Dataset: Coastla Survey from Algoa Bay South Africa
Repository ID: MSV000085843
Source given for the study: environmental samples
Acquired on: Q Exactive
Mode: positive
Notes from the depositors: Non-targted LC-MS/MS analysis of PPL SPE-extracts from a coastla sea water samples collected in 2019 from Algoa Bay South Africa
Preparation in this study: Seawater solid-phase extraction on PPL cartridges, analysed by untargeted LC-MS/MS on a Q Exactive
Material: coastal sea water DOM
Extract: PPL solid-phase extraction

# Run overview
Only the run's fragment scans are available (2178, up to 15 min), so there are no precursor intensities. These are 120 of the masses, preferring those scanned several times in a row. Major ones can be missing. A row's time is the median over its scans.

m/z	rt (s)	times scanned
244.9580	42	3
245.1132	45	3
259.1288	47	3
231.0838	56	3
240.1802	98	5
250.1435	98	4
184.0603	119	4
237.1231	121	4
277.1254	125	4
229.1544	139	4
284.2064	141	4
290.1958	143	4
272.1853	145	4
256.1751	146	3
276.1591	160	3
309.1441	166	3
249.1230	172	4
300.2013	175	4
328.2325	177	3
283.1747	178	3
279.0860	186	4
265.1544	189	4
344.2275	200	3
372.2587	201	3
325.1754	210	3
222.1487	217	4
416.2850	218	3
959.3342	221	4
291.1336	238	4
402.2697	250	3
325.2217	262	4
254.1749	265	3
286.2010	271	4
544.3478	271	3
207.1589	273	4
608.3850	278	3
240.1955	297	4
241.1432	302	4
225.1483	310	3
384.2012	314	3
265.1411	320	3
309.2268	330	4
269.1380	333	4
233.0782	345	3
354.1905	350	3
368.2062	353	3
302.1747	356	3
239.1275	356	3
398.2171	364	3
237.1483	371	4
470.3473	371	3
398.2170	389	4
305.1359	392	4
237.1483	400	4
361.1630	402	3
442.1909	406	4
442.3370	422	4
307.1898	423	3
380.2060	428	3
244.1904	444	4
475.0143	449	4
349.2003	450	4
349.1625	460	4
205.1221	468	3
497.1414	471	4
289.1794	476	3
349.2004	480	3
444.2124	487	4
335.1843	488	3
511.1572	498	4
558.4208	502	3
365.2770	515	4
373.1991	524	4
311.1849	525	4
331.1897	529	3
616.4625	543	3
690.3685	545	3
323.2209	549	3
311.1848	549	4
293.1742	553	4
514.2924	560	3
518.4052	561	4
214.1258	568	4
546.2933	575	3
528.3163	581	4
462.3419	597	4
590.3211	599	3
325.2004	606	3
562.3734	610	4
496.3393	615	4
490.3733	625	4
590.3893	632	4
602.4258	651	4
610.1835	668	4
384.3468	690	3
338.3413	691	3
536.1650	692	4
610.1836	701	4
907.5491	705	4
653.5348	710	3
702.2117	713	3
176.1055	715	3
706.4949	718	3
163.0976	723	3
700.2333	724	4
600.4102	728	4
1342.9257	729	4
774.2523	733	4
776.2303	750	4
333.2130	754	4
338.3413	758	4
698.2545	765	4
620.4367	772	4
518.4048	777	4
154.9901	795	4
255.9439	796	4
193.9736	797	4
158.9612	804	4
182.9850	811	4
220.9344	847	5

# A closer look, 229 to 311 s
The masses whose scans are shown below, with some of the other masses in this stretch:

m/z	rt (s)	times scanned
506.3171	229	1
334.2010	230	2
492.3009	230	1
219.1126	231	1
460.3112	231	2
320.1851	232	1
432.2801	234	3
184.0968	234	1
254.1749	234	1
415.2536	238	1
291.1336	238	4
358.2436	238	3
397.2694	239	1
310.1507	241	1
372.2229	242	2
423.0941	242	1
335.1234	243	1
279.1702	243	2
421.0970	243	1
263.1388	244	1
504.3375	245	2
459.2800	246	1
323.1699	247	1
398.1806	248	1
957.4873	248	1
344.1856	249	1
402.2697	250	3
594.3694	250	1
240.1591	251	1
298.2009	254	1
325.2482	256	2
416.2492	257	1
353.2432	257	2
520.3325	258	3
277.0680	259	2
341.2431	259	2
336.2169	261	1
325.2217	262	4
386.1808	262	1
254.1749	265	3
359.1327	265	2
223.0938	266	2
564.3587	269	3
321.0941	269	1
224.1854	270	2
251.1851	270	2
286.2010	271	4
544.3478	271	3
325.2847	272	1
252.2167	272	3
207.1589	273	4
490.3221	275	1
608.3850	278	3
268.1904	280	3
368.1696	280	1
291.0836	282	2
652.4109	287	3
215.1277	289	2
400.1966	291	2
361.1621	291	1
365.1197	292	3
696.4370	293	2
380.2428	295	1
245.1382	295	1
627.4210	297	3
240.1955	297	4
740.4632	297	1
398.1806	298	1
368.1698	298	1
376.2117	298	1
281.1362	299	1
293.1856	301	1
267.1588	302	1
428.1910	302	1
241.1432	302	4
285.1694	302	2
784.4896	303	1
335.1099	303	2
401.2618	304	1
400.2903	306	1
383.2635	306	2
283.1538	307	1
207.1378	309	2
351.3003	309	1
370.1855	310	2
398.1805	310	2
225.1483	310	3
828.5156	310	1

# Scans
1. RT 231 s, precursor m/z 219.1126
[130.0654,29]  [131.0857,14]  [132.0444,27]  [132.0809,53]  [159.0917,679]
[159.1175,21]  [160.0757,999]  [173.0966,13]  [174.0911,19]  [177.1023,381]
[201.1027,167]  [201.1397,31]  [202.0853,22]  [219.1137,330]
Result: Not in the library, but it fragments like C5:0 Serotonin (CCCCC(=O)NCCc1c[nH]c2ccc(O)cc12) offset by -42.0470 = -C3H6. So [M+H]+ of C12H14N2O2. The link is tentative.
Peak formulas, by exact mass:
219.1137 C12H15N2O2+ (precursor)
201.1027 C12H13N2O+ (loss of H2O)
177.1023 C10H13N2O+ (loss of C2H2O)
160.0757 C10H10NO+ (loss of C2H5NO)
159.0917 C10H11N2+ (loss of C2H4O2)
132.0809 C9H10N+ (loss of C3H5NO2)
132.0444 C8H6NO+ (loss of C4H9NO)

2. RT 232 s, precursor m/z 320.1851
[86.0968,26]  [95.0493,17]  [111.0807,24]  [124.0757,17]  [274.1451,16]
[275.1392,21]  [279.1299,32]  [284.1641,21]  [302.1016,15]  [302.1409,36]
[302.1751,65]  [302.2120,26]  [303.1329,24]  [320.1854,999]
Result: Composition C18H26NO4+; not identified further. Estimated probability 0.98.
Peak formulas, by exact mass:
320.1854 C18H26NO4+ (precursor)
302.1751 C18H24NO3+ (loss of H2O)
274.1451 C16H20NO3+ (loss of C2H6O)
124.0757 C7H10NO+
111.0807 C7H11O+
95.0493 C6H7O+
86.0968 C5H12N+

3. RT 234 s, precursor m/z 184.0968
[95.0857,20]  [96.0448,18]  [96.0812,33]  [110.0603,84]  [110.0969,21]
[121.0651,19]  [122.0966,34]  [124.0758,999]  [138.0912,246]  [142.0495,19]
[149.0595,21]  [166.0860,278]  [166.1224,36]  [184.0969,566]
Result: C9H14NO3+; most likely C9H13NO3 as [M+H]+. No structure assigned. Estimated probability 0.91.
Peak formulas, by exact mass:
184.0969 C9H14NO3+ (precursor)
166.0860 C9H12NO2+ (loss of H2O)
138.0912 C8H12NO+ (loss of CH2O2)
124.0758 C7H10NO+ (loss of C2H4O2)
110.0603 C6H8NO+ (loss of C3H6O2)
Structure candidates for C9H13NO3 [M+H]+, most likely first:
CC1(C)OC(=O)C2C(=O)NCCC21, p=0.07
O=C(O)CC12CCCN1C(=O)CC2 (in silico), p=0.04
not listed, p=0.89

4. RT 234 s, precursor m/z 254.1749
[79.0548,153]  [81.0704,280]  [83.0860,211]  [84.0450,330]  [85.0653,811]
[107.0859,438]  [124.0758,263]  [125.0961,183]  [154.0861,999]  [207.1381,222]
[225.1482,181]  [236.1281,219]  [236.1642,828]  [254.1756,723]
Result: Composition C14H24NO3+; not identified further. Estimated probability 0.99.
Peak formulas, by exact mass:
254.1756 C14H24NO3+ (precursor)
236.1642 C14H22NO2+ (loss of H2O)
225.1482 C13H21O3+ (loss of CH3N)
207.1381 C13H19O2+ (loss of CH5NO)
154.0861 C8H12NO2+
125.0961 C8H13O+
124.0758 C7H10NO+
107.0859 C8H11+
85.0653 C5H9O+
84.0450 C4H6NO+
83.0860 C6H11+
81.0704 C6H9+
79.0548 C6H7+

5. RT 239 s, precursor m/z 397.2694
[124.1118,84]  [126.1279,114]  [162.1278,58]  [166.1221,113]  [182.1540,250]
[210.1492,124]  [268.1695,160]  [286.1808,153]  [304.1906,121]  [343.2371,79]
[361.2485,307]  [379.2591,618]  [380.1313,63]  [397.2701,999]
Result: C21H37N2O5+; most likely C21H36N2O5 as [M+H]+. No structure assigned. Estimated probability 0.78.
Peak formulas, by exact mass:
397.2701 C21H37N2O5+ (precursor)
379.2591 C21H35N2O4+ (loss of H2O)
361.2485 C21H33N2O3+ (loss of 2 H2O)
304.1906 C18H26NO3+
286.1808 C18H24NO2+
268.1695 C18H22NO+
210.1492 C12H20NO2+
182.1540 C11H20NO+
166.1221 C10H16NO+
162.1278 C11H16N+
126.1279 C8H16N+
124.1118 C8H14N+

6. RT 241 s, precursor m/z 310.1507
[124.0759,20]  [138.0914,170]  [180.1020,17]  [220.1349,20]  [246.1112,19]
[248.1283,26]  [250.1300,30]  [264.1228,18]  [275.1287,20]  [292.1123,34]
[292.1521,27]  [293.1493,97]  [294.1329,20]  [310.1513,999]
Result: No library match. Formula: undetermined. Losses from the precursor: C2H4O2 to 250.1300. Fragments with one fitting formula: 138.0914 C8H12NO+.

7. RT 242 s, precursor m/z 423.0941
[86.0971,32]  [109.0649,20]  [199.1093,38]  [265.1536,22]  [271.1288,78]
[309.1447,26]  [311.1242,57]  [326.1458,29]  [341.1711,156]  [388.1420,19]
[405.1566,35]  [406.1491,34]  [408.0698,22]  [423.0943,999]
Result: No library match. Formula: undetermined. Fragments with one fitting formula: 109.0649 C7H9O+, 86.0971 C5H12N+.

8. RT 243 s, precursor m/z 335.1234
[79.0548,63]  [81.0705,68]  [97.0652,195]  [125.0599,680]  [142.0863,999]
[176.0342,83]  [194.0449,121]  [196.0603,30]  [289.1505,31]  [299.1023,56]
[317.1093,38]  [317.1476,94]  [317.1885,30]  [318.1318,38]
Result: Ion formula probably C16H19N2O6+. Estimated probability 0.80.
Peak formulas, by exact mass:
299.1023 C16H15N2O4+ (loss of 2 H2O)
194.0449 C9H8NO4+
176.0342 C9H6NO3+
142.0863 C7H12NO2+
125.0599 C7H9O2+
97.0652 C6H9O+
81.0705 C6H9+
79.0548 C6H7+

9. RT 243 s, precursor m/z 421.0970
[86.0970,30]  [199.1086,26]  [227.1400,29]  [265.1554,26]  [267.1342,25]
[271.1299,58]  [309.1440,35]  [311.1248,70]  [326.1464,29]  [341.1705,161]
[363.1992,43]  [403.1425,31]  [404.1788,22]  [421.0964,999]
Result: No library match. Formula: undetermined. Fragments with one fitting formula: 86.0970 C5H12N+. Commonly read as 86.0970 (leucine or isoleucine immonium), though other structures fit.

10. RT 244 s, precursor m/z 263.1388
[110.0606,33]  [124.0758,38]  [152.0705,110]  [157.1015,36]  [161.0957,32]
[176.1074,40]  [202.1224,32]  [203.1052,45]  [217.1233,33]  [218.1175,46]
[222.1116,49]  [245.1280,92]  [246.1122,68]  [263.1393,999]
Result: Composition C14H19N2O3+; not identified further. Estimated probability 0.96.
Peak formulas, by exact mass:
263.1393 C14H19N2O3+ (precursor)
246.1122 C14H16NO3+ (loss of NH3)
218.1175 C13H16NO2+ (loss of CH3NO)
202.1224 C13H16NO+ (loss of CH3NO2)
176.1074 C11H14NO+ (loss of C3H5NO2)
161.0957 C11H13O+
157.1015 C12H13+
152.0705 C8H10NO2+
124.0758 C7H10NO+
110.0606 C6H8NO+

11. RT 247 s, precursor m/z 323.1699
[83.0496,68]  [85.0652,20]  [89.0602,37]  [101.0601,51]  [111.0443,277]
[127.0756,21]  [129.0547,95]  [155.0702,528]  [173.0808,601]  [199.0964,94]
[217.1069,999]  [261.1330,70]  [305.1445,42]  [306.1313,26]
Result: Composition C14H27O8+; not identified further. Estimated probability 0.98. Class: Fatty Acyls.
Peak formulas, by exact mass:
261.1330 C12H21O6+ (loss of C2H6O2)
217.1069 C10H17O5+
173.0808 C8H13O4+
155.0702 C8H11O3+
129.0547 C6H9O3+
111.0443 C6H7O2+
101.0601 C5H9O2+
83.0496 C5H7O+

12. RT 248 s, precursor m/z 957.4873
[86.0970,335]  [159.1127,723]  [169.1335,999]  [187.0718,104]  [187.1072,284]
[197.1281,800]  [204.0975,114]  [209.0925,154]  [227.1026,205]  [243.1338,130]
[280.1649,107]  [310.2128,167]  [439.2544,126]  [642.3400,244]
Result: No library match. Formula: undetermined. Fragments with one fitting formula: 86.0970 C5H12N+. Commonly read as 86.0970 (leucine or isoleucine immonium), though other structures fit.

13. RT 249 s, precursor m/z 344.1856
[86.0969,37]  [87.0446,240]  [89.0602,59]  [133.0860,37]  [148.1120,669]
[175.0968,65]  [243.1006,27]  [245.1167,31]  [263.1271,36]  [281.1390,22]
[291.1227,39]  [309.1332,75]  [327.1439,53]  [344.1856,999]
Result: Ion formula probably C20H26NO4+. Estimated probability 0.77.
Peak formulas, by exact mass:
344.1856 C20H26NO4+ (precursor)
175.0968 C8H15O4+
148.1120 C10H14N+
87.0446 C4H7O2+
86.0969 C5H12N+

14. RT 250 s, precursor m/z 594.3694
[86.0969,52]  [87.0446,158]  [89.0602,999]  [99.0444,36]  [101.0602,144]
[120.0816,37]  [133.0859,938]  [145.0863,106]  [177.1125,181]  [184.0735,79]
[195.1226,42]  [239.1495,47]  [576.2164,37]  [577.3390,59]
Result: C25H56NO14+; most likely C25H52O14 as [M+NH4]+. No structure assigned. Estimated probability 0.95. Class: Glycerolipids.
Peak formulas, by exact mass:
239.1495 C10H23O6+
195.1226 C8H19O5+
177.1125 C8H17O4+
145.0863 C7H13O3+
133.0859 C6H13O3+
101.0602 C5H9O2+
89.0602 C4H9O2+
87.0446 C4H7O2+
Structure candidates for C25H52O14 [M+NH4]+, most likely first:
OCCOCCOCCOCCOCCOCCOCC(O)COCCOCCOCCOCCOCCO (in silico), p=0.07
OCCOCCOCCOCCOCCOCCOCCOCCOCCOCCOCCOCC(O)CO (in silico), p=0.05
COC(O)COCCOCCOCCOCCOCCOCCOCCOCCOCCOCCOCCO, p=0.04
OCCOCCOCCOCCOCCOCCOCCOCC(O)COCCOCCOCCOCCO (in silico), p=0.03
not listed, p=0.81

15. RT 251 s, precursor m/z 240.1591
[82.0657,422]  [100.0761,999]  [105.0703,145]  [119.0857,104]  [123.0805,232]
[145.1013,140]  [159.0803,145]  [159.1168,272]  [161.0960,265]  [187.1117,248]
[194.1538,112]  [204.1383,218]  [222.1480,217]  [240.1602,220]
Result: C13H22NO3+; most likely C13H21NO3 as [M+H]+. No structure assigned. Estimated probability 0.72.
Peak formulas, by exact mass:
240.1602 C13H22NO3+ (precursor)
204.1383 C13H18NO+ (loss of 2 H2O)
194.1538 C12H20NO+ (loss of CH2O2)
187.1117 C13H15O+ (loss of 2 H2O + NH3)
161.0960 C11H13O+
159.1168 C12H15+
159.0803 C11H11O+
145.1013 C11H13+
123.0805 C8H11O+
119.0857 C9H11+
105.0703 C8H9+
100.0761 C5H10NO+
82.0657 C5H8N+

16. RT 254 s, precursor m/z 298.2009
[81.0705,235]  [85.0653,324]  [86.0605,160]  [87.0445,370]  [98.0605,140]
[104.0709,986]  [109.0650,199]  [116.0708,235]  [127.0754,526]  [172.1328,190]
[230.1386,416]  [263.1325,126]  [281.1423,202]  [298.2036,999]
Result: Composition C16H28NO4+; not identified further. Estimated probability 0.99.
Peak formulas, by exact mass:
298.2036 C16H28NO4+ (precursor)
230.1386 C11H20NO4+ (loss of C5H8)
172.1328 C9H18NO2+
127.0754 C7H11O2+
116.0708 C5H10NO2+
109.0650 C7H9O+
104.0709 C4H10NO2+
98.0605 C5H8NO+
87.0445 C4H7O2+
86.0605 C4H8NO+
85.0653 C5H9O+
81.0705 C6H9+

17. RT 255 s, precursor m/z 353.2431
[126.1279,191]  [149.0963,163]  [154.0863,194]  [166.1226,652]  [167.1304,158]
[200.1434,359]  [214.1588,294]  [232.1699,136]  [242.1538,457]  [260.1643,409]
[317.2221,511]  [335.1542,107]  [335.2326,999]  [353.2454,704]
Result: Composition C19H33N2O4+; not identified further. Estimated probability 0.99.
Peak formulas, by exact mass:
353.2454 C19H33N2O4+ (precursor)
335.2326 C19H31N2O3+ (loss of H2O)
317.2221 C19H29N2O2+ (loss of 2 H2O)
260.1643 C16H22NO2+
242.1538 C16H20NO+
232.1699 C15H22NO+
166.1226 C10H16NO+
154.0863 C8H12NO2+
149.0963 C10H13O+
126.1279 C8H16N+

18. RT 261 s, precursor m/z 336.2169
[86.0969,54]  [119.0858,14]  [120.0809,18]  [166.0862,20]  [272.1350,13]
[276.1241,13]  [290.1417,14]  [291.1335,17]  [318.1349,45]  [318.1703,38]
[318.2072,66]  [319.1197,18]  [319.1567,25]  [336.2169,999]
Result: Ion formula probably C19H30NO4+. Estimated probability 0.88.
Peak formulas, by exact mass:
336.2169 C19H30NO4+ (precursor)
318.2072 C19H28NO3+ (loss of H2O)
166.0862 C9H12NO2+
120.0809 C8H10N+
119.0858 C9H11+
86.0969 C5H12N+

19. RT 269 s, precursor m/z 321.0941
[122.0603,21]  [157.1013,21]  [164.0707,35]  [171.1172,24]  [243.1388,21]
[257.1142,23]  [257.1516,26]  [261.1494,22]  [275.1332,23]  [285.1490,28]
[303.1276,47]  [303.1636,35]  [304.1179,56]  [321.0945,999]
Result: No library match. Formula: undetermined. Fragments with one fitting formula: 157.1013 C12H13+, 122.0603 C7H8NO+.

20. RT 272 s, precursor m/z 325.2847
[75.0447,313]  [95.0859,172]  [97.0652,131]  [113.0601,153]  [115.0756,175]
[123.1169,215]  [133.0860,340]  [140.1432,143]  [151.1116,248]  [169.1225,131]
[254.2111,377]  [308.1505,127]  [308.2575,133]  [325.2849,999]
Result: Ion formula probably C19H37N2O2+. Estimated probability 0.83.
Peak formulas, by exact mass:
325.2849 C19H37N2O2+ (precursor)
254.2111 C15H28NO2+ (loss of C4H9N)
169.1225 C10H17O2+
151.1116 C10H15O+
140.1432 C9H18N+
123.1169 C9H15+
115.0756 C6H11O2+
113.0601 C6H9O2+
97.0652 C6H9O+
95.0859 C7H11+
75.0447 C3H7O2+

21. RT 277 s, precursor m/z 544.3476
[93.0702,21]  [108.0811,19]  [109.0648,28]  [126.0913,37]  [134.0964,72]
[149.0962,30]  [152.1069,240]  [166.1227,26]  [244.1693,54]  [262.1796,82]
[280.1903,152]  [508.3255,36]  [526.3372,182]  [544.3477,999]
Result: Ion formula probably C28H50NO9+. Another ion of the same compound would help confirm this. Estimated probability 0.63.
Peak formulas, by exact mass:
544.3477 C28H50NO9+ (precursor)
526.3372 C28H48NO8+ (loss of H2O)
244.1693 C16H22NO+
166.1227 C10H16NO+
152.1069 C9H14NO+
149.0962 C10H13O+
134.0964 C9H12N+
126.0913 C7H12NO+
109.0648 C7H9O+
108.0811 C7H10N+
93.0702 C7H9+

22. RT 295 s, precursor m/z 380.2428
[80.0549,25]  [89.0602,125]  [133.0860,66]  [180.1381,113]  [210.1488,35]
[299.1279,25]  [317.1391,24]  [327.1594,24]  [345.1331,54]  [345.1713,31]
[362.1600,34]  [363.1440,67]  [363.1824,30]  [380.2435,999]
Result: C21H34NO5+; most likely C21H33NO5 as [M+H]+. No structure assigned. Estimated probability 0.73.
Peak formulas, by exact mass:
380.2435 C21H34NO5+ (precursor)
210.1488 C12H20NO2+
180.1381 C11H18NO+

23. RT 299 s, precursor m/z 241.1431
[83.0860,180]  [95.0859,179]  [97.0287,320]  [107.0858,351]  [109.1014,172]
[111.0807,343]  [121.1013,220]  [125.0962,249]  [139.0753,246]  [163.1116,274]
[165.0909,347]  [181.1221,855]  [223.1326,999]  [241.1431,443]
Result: C13H21O4+; most likely C13H20O4 as [M+H]+. No structure assigned. Estimated probability 0.94.
Peak formulas, by exact mass:
241.1431 C13H21O4+ (precursor)
223.1326 C13H19O3+ (loss of H2O)
181.1221 C11H17O2+ (loss of C2H4O2)
165.0909 C10H13O2+ (loss of C3H8O2)
163.1116 C11H15O+ (loss of C2H6O3)
139.0753 C8H11O2+
125.0962 C8H13O+
121.1013 C9H13+
111.0807 C7H11O+
109.1014 C8H13+
107.0858 C8H11+
97.0287 C5H5O2+
95.0859 C7H11+
83.0860 C6H11+

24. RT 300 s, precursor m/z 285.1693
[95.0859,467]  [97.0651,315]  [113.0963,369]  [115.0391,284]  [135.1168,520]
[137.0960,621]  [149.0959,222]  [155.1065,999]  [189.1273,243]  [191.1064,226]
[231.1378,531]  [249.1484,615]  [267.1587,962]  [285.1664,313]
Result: C15H25O5+; most likely C15H24O5 as [M+H]+. No structure assigned. Estimated probability 0.87.
Peak formulas, by exact mass:
249.1484 C15H21O3+ (loss of 2 H2O)
231.1378 C15H19O2+ (loss of 3 H2O)
191.1064 C12H15O2+
189.1273 C13H17O+
155.1065 C9H15O2+
149.0959 C10H13O+
137.0960 C9H13O+
135.1168 C10H15+
115.0391 C5H7O3+
113.0963 C7H13O+
97.0651 C6H9O+
95.0859 C7H11+

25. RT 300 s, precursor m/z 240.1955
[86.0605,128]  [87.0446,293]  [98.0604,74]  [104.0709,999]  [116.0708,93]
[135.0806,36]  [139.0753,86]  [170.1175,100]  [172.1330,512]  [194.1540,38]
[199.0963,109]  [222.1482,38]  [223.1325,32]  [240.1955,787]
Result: C14H26NO2+; most likely C14H25NO2 as [M+H]+. No structure assigned. Estimated probability 0.91.
Peak formulas, by exact mass:
240.1955 C14H26NO2+ (precursor)
172.1330 C9H18NO2+ (loss of C5H8)
170.1175 C9H16NO2+ (loss of C5H10)
139.0753 C8H11O2+
116.0708 C5H10NO2+
104.0709 C4H10NO2+
98.0604 C5H8NO+
87.0446 C4H7O2+
86.0605 C4H8NO+
Structure candidates for C14H25NO2 [M+H]+, most likely first:
CC(C)=CCN(CC=C(C)C)CCCC(=O)O (in silico), p=0.11
not listed, p=0.89

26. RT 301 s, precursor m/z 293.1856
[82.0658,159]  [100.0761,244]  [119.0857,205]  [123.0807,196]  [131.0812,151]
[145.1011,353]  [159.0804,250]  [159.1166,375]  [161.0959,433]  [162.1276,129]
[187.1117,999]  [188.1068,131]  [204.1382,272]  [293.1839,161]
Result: Ion formula probably C16H25N2O3+. Estimated probability 0.82.
Peak formulas, by exact mass:
293.1839 C16H25N2O3+ (precursor)
204.1382 C13H18NO+ (loss of C3H7NO2)
188.1068 C12H14NO+
187.1117 C13H15O+
162.1276 C11H16N+
161.0959 C11H13O+
159.1166 C12H15+
159.0804 C11H11O+
145.1011 C11H13+
131.0812 C5H11N2O2+
123.0807 C8H11O+
119.0857 C9H11+
100.0761 C5H10NO+
82.0658 C5H8N+

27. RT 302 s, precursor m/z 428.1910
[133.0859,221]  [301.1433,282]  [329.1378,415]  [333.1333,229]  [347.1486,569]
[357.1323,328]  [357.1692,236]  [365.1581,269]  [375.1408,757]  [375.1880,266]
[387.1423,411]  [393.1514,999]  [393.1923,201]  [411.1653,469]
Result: C20H30NO9+; most likely C20H26O9 as [M+NH4]+. No structure assigned.

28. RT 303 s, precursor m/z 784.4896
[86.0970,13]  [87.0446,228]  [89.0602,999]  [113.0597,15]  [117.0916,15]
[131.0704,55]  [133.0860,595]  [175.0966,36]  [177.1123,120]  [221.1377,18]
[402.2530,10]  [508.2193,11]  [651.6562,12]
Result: [M+NH4]+ of C34H70O18, probably HO-PEG17-OH, OCCOCCOCCOCCOCCOCCOCCOCCOCCOCCOCCOCCOCCOCCOCCOCCOCCO. Estimated probability 0.87. Class: Organooxygen compounds.
Peak formulas, by exact mass:
177.1123 C8H17O4+ (piece *CCOCCOCCOCCO)
133.0860 C6H13O3+ (piece *CCOCCOCCO)
131.0704 C6H11O3+
89.0602 C4H9O2+ (piece *CCOCCO)
87.0446 C4H7O2+
Structure candidates for C34H70O18 [M+NH4]+, most likely first:
HO-PEG17-OH, OCCOCCOCCOCCOCCOCCOCCOCCOCCOCCOCCOCCOCCOCCOCCOCCOCCO, p=0.87
not listed, p=0.13

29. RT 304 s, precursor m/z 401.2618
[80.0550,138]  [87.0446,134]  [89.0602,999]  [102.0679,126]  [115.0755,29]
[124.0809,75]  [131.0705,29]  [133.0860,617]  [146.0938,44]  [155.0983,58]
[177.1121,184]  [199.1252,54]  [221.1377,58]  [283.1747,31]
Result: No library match. Formula: undetermined. Fragments with one fitting formula: 133.0860 C6H13O3+, 89.0602 C4H9O2+, 87.0446 C4H7O2+. Commonly read as 133.0860 (polyethylene glycol unit), 89.0602 (polyethylene glycol unit), though other structures fit.

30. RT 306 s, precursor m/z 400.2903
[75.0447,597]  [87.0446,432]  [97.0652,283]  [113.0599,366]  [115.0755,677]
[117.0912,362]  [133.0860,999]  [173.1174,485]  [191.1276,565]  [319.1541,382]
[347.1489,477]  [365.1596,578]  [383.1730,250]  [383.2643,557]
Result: Tentatively CC(O)COC(C)COCC(COCC(C)OC(C)CO)OCC(C)O or a related isomer (C18H38O8, [M+NH4]+). Estimated probability 0.50.
Peak formulas, by exact mass:
383.2643 C18H39O8+ (loss of NH3)
191.1276 C9H19O4+
173.1174 C9H17O3+
133.0860 C6H13O3+
117.0912 C6H13O2+
115.0755 C6H11O2+
113.0599 C6H9O2+
97.0652 C6H9O+
87.0446 C4H7O2+
75.0447 C3H7O2+

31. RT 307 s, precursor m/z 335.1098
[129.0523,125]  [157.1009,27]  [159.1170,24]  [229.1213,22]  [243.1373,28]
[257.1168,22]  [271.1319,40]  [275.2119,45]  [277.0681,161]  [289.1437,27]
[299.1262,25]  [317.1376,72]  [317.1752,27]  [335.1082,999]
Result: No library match. Formula: undetermined.

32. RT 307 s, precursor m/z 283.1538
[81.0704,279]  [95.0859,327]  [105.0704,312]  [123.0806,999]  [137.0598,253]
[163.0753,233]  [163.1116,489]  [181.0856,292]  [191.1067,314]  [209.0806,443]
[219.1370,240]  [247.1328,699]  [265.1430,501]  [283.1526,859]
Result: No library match. Formula: undetermined. Losses from the precursor: H2O to 265.1430, 2 H2O to 247.1328. Fragments with one fitting formula: 123.0806 C8H11O+, 105.0704 C8H9+, 95.0859 C7H11+, 81.0704 C6H9+.

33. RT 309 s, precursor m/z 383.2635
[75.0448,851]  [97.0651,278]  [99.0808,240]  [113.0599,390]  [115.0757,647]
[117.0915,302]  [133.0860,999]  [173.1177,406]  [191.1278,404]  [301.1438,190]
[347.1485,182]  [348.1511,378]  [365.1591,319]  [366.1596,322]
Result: Elutes with scan 30, and the two masses fit one molecule, C18H38O8, as [M+NH4]+ there and [M+H]+ here. So this ion is probably C18H39O8+.
Peak formulas, by exact mass:
191.1278 C9H19O4+
173.1177 C9H17O3+
133.0860 C6H13O3+
117.0915 C6H13O2+
115.0757 C6H11O2+
113.0599 C6H9O2+
99.0808 C6H11O+
97.0651 C6H9O+
75.0448 C3H7O2+

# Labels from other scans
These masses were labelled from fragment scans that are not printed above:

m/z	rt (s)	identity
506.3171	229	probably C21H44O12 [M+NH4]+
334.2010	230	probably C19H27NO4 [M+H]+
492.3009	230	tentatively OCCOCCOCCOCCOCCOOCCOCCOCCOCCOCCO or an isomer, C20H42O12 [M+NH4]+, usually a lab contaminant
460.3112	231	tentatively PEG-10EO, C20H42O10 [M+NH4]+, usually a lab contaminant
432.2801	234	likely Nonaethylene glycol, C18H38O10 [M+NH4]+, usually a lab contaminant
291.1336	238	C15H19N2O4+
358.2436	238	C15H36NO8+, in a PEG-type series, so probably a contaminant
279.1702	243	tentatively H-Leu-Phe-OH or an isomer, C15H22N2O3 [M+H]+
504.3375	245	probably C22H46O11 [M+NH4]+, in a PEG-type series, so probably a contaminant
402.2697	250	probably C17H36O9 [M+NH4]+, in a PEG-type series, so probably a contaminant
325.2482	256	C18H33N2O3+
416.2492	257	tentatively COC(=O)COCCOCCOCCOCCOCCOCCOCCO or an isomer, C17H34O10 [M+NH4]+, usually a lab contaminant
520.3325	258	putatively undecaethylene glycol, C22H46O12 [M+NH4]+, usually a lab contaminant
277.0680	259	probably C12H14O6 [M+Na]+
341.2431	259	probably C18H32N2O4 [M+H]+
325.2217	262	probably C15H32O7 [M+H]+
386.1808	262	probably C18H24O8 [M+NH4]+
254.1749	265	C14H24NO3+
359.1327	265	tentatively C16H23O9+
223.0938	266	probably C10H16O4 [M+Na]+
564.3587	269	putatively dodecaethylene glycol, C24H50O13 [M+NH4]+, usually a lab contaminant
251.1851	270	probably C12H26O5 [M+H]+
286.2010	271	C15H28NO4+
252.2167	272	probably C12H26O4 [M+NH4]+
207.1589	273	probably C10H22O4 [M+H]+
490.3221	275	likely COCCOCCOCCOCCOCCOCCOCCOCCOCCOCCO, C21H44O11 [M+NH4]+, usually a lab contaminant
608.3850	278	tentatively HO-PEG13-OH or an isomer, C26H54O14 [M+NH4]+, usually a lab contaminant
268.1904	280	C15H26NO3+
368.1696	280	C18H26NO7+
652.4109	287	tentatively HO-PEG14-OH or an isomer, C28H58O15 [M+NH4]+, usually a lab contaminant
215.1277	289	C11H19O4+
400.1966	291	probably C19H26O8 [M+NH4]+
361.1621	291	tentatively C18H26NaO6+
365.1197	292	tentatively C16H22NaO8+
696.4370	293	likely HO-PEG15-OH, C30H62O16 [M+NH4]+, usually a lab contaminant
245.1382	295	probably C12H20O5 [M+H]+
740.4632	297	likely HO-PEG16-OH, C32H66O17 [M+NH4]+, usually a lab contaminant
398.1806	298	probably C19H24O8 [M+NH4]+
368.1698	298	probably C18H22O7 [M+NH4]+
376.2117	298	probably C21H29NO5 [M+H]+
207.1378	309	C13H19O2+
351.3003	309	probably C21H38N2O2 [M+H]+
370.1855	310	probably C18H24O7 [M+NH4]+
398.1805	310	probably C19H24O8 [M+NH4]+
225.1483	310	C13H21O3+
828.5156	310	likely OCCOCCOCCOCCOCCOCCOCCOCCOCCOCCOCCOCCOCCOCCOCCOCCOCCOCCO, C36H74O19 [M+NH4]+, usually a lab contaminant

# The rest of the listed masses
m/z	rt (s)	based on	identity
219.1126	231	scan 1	probably C12H14N2O2 [M+H]+
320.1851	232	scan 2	C18H26NO4+
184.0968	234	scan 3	probably C9H13NO3 [M+H]+
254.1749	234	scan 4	C14H24NO3+
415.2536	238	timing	probably [M+H]+ of the molecule that gives 432.2801 (likely Nonaethylene glycol), usually a lab contaminant
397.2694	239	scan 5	probably C21H36N2O5 [M+H]+
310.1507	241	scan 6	no label
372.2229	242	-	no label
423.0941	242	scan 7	no label
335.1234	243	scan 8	tentatively C16H19N2O6+
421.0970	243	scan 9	no label
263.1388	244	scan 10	C14H19N2O3+
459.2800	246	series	likely a PEG-type polymer or detergent, in a series with steps of C2H4O
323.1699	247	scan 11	C14H27O8+
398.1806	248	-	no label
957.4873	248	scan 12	no label
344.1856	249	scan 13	tentatively C20H26NO4+
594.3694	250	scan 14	probably C25H52O14 [M+NH4]+
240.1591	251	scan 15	probably C13H21NO3 [M+H]+
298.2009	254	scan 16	C16H28NO4+
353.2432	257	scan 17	C19H33N2O4+
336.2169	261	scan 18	tentatively C19H30NO4+
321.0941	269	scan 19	no label
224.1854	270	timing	probably [M+NH4]+ of the molecule that gives 207.1589 (C10H22O4)
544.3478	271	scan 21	tentatively C28H50NO9+
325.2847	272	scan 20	tentatively C19H37N2O2+
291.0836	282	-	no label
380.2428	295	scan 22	probably C21H33NO5 [M+H]+
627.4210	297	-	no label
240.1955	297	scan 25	probably C14H25NO2 [M+H]+
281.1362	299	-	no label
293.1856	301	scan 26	tentatively C16H25N2O3+
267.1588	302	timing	probably [M+H-H2O]+ of the molecule that gives 285.1694 (C15H24O5)
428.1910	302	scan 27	probably C20H26O9 [M+NH4]+
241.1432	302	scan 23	probably C13H20O4 [M+H]+
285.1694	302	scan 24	probably C15H24O5 [M+H]+
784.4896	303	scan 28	likely HO-PEG17-OH, C34H70O18 [M+NH4]+, usually a lab contaminant
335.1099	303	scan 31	no label
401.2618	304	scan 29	no label
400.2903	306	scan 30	tentatively CC(O)COC(C)COCC(COCC(C)OC(C)CO)OCC(C)O or an isomer, C18H38O8 [M+NH4]+, usually a lab contaminant
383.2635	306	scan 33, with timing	probably [M+H]+ of the molecule that gives 400.2903 (tentatively CC(O)COC(C)COCC(COCC(C)OC(C)CO)OCC(C)O or an isomer), usually a lab contaminant
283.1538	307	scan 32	no label

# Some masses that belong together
- At 234 s, 2 masses probably come from one molecule, likely Nonaethylene glycol (C18H38O10), usually a lab contaminant: 432.2801 [M+NH4]+ and 415.2536 [M+H]+.
- At 273 s, 2 masses probably come from one molecule, C10H22O4: 207.1589 [M+H]+ and 224.1854 [M+NH4]+.
- At 302 s, 2 masses probably come from one molecule, C15H24O5: 285.1694 [M+H]+ and 267.1588 [M+H-H2O]+.
- At 306 s, 2 masses probably come from one molecule, tentatively CC(O)COC(C)COCC(COCC(C)OC(C)CO)OCC(C)O or an isomer (C18H38O8), usually a lab contaminant: 400.2903 [M+NH4]+ and 383.2635 [M+H]+.